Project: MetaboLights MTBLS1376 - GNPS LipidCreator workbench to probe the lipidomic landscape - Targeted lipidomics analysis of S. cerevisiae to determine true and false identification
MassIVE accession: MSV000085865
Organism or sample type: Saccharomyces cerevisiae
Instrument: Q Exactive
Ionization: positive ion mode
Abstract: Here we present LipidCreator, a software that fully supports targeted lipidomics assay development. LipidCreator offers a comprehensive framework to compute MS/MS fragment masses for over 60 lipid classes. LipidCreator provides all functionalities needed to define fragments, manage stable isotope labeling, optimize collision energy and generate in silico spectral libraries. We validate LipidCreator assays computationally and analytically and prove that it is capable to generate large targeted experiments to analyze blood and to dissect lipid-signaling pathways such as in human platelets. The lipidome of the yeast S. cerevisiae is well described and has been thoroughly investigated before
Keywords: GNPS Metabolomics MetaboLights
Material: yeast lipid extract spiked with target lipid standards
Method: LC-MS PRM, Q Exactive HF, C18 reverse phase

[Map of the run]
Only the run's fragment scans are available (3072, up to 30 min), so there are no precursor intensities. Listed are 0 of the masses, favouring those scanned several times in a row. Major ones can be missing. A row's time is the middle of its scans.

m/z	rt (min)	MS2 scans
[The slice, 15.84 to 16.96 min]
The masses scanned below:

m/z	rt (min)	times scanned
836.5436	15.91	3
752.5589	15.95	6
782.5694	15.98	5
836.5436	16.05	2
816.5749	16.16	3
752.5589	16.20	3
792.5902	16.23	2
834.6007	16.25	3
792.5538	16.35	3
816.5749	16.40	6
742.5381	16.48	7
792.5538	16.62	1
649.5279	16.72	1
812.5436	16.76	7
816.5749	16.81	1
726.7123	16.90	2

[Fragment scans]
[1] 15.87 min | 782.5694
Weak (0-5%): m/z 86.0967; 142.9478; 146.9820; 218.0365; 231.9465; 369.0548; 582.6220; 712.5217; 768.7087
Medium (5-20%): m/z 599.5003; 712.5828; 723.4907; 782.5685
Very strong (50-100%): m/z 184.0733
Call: [M+H]+ of PC 36:4, C44H80NO8P. Estimated probability 0.99.

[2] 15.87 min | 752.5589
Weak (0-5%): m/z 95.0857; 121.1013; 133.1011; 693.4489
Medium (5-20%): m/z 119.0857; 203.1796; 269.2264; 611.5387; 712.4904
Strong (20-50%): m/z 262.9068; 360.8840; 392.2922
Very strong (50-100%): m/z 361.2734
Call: [M+H]+ of PE O-38:5, C43H78NO7P. Estimated probability 0.93.
Peak assignments:
- 611.5387 C41H71O3+
- 392.2922 C20H43NO4P+
- 361.2734 C23H37O3+
- 269.2264 C20H29+
- 203.1796 C15H23+
- 119.0857 C9H11+

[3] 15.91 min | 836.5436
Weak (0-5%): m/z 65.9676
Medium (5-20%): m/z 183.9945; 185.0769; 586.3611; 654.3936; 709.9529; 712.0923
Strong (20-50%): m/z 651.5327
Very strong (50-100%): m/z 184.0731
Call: PS 40:6, C46H78NO10P, [M+H]+; phosphatidylserine by its class-specific fragments.

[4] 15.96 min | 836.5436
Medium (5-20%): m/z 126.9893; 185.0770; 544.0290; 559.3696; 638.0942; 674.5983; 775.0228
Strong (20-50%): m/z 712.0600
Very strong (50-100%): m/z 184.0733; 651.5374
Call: Level 3: PS 40:6 | C46H78NO10P | [M+H]+. Sum composition; the individual chains are not resolved.
Peak assignments:
- 651.5374 C39H74NO4P+•

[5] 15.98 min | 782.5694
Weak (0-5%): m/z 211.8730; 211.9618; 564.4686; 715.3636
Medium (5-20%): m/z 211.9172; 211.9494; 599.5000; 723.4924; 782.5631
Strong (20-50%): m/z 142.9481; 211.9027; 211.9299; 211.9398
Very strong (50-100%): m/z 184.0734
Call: C44H81NO8P+; most likely C44H80NO8P as [M+H]+. No structure assigned. Some main peaks are unassigned, so the spectrum may be mixed.

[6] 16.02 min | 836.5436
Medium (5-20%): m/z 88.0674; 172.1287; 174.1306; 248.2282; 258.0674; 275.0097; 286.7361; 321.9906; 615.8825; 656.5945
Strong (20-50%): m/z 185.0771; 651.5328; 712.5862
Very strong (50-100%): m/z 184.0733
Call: Level 3: PS 40:6 | C46H78NO10P | [M+H]+.
Peak assignments:
- 712.5862 C45H78NO5+
- 275.0097 C13H8O5P+

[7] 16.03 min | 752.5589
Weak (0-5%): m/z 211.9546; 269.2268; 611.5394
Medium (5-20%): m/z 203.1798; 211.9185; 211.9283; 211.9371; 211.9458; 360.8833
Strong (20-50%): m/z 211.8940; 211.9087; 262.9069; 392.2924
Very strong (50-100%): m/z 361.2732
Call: C43H79NO7P+; most likely C43H78NO7P as [M+H]+. No structure assigned. Some main peaks are unassigned, so the spectrum may be mixed.

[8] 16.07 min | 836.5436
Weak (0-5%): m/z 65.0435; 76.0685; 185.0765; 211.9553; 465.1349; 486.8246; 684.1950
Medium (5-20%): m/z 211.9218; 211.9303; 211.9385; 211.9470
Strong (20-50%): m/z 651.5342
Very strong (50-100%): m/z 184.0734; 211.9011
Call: PS 40:6, C46H78NO10P, [M+H]+; phosphatidylserine by its class-specific fragments. Only the total of carbons and double bonds is known.

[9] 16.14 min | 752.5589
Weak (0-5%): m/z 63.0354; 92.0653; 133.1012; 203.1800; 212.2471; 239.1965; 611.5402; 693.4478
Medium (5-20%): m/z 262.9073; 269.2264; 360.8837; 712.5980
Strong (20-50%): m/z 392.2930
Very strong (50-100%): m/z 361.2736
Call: The ion is C43H79NO7P+. Estimated probability 0.99. Likely class: Glycerophospholipids.
Peak assignments:
- 611.5402 C41H71O3+
- 392.2930 C20H43NO4P+
- 361.2736 C23H37O3+
- 269.2264 C20H29+

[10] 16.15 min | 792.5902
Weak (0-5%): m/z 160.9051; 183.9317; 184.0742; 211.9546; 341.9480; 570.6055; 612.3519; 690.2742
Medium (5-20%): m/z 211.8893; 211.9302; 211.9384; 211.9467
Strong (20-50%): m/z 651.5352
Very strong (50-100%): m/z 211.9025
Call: Ion formula probably C46H83NO7P+. This scan alone may not settle the call. Some main peaks are unassigned, so the spectrum may be mixed.

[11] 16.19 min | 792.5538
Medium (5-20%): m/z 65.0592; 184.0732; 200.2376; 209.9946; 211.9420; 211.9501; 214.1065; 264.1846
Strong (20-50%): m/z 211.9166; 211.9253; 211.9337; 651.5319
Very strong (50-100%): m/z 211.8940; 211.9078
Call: The ion is C45H79NO8P+. Some main peaks are unassigned, so the spectrum may be mixed.

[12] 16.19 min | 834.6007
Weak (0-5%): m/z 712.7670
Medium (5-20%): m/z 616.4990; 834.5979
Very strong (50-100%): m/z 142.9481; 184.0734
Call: Lipid: PC 40:6 (C48H84NO8P, [M+H]+).
Peak assignments:
- 834.5979 C48H85NO8P+ precursor
- 616.4990 C39H69O3P+•

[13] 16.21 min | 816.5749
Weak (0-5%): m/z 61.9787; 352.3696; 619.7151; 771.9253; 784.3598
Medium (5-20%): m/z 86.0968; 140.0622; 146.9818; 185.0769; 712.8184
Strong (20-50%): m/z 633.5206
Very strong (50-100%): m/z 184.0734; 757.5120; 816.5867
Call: Ion formula probably C44H83NO10P+.

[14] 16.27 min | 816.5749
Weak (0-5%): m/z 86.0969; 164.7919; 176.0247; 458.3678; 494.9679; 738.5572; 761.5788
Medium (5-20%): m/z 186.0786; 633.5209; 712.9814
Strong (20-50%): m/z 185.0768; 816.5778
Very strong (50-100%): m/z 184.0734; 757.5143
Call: A weak lead: PC 36:3;O2, C44H82NO10P, [M+H]+. Estimated probability 0.63.
Peak assignments:
- 816.5778 C44H83NO10P+ precursor
- 633.5209 C36H74O6P+
- 86.0969 C5H12N+

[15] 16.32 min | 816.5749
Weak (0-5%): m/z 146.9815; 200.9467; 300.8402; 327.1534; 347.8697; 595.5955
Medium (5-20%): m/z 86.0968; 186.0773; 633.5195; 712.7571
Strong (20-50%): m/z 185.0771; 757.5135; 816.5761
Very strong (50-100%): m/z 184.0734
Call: A weak lead: PC 36:3;O2, C44H82NO10P, [M+H]+. Estimated probability 0.63.
Peak assignments:
- 816.5761 C44H83NO10P+ precursor
- 86.0968 C5H12N+

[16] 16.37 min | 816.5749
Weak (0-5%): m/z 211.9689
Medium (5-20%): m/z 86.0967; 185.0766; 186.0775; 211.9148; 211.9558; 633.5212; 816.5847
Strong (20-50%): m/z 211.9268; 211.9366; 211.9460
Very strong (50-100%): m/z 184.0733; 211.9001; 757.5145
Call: Ion formula probably C44H83NO10P+. The call may need more than this one scan. Some main peaks are unassigned, so the spectrum may be mixed.

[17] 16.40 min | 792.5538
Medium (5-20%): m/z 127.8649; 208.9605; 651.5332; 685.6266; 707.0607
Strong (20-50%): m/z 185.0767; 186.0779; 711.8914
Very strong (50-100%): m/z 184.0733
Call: Ion formula probably C45H79NO8P+. This scan alone may not settle the call.

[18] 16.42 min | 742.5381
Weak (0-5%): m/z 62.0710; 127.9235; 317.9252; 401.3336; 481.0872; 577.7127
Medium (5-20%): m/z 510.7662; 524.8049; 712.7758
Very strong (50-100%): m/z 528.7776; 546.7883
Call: Ion formula probably C41H77NO8P+. The call may need more than this one scan. Some main peaks are unassigned, so the spectrum may be mixed.

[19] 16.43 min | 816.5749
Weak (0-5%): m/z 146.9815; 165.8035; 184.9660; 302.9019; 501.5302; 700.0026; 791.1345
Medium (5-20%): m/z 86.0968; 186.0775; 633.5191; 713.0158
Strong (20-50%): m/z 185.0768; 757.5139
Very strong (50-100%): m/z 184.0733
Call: A weak lead: PC 36:3;O2, C44H82NO10P, [M+H]+. Estimated probability 0.62.
Peak assignments:
- 86.0968 C5H12N+

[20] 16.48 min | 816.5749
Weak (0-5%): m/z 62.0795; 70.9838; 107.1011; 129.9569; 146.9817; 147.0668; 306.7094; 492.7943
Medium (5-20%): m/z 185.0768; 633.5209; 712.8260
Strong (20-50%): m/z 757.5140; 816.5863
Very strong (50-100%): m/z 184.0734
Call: A weak lead: PC 36:3;O2, C44H82NO10P, [M+H]+. Estimated probability 0.62.
Peak assignments:
- 633.5209 C36H74O6P+

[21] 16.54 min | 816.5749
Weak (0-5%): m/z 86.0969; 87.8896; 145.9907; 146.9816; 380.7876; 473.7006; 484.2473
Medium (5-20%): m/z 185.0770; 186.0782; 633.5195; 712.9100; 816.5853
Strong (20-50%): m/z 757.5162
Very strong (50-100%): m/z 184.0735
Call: A weak lead: PC 36:3;O2, C44H82NO10P, [M+H]+. Estimated probability 0.63.

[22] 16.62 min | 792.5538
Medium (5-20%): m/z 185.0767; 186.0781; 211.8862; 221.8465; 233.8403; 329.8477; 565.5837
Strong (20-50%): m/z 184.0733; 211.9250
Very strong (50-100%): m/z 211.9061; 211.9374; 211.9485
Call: Ion formula probably C45H79NO8P+. Some main peaks are unassigned, so the spectrum may be mixed.

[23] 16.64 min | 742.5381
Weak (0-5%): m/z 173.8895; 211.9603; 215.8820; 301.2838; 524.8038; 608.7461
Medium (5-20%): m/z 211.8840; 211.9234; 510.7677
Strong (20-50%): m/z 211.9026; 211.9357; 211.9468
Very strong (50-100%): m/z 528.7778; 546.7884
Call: Ion formula probably C41H77NO8P+. The call may need more than this one scan. Some main peaks are unassigned, so the spectrum may be mixed.

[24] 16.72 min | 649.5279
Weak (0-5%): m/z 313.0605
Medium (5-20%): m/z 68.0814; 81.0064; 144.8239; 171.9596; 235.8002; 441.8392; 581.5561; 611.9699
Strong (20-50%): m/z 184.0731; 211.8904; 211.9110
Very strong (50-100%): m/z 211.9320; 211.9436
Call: Ion formula probably C35H74N2O6P+. This scan alone may not settle the call. Some main peaks are unassigned, so the spectrum may be mixed.

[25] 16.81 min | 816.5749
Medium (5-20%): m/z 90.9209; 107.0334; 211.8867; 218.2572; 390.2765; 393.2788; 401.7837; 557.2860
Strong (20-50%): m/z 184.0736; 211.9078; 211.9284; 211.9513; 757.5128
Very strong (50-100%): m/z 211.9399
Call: Ion formula probably C44H83NO10P+. The call may need more than this one scan. Some main peaks are unassigned, so the spectrum may be mixed.

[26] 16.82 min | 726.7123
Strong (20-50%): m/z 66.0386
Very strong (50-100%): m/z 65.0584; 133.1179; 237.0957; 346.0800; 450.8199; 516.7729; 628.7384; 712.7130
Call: Ion formula probably C49H92NO2+.

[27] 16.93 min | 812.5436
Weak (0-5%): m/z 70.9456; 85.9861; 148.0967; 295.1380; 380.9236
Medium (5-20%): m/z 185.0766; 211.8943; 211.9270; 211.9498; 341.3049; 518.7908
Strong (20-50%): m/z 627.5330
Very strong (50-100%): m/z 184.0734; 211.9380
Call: C44H79NO10P+; most likely C44H78NO10P as [M+H]+. No structure assigned. Some main peaks are unassigned, so the spectrum may be mixed.

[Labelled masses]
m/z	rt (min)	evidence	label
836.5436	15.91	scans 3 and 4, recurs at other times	PS 40:6, C46H78NO10P [M+H]+ (perhaps background, or a peak's tail)
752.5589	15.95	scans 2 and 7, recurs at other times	PE O-38:5, C43H78NO7P [M+H]+ (perhaps background, or a peak's tail)
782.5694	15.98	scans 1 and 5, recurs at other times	PC 36:4, C44H80NO8P [M+H]+ (perhaps background, or a peak's tail)
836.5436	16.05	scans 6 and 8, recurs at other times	PS 40:6, C46H78NO10P [M+H]+ (perhaps background, or a peak's tail)
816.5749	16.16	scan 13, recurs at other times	tentatively C44H83NO10P+ (perhaps background, or a peak's tail)
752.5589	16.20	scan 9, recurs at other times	C43H79NO7P+ (perhaps background, or a peak's tail)
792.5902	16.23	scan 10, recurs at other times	tentatively C46H83NO7P+ (the spectrum may be mixed) (perhaps background, or a peak's tail)
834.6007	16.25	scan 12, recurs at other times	PC 40:6, C48H84NO8P [M+H]+ (perhaps background, or a peak's tail)
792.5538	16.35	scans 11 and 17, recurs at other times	probably C45H79NO8P+ (the spectrum may be mixed) (perhaps background, or a peak's tail)
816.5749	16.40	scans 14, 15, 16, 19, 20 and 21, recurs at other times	tentatively PC 36:3;O2, C44H82NO10P [M+H]+ (perhaps background, or a peak's tail)
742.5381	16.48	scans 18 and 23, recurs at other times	tentatively C41H77NO8P+ (the spectrum may be mixed) (perhaps background, or a peak's tail)
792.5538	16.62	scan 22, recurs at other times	tentatively C45H79NO8P+ (the spectrum may be mixed) (perhaps background, or a peak's tail)
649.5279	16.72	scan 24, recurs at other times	tentatively C35H74N2O6P+ (the spectrum may be mixed) (perhaps background, or a peak's tail)
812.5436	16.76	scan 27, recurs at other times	probably C44H78NO10P [M+H]+ (the spectrum may be mixed) (perhaps background, or a peak's tail)
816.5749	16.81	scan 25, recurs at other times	tentatively C44H83NO10P+ (the spectrum may be mixed) (perhaps background, or a peak's tail)
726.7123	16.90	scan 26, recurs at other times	tentatively C49H92NO2+ (perhaps background, or a peak's tail)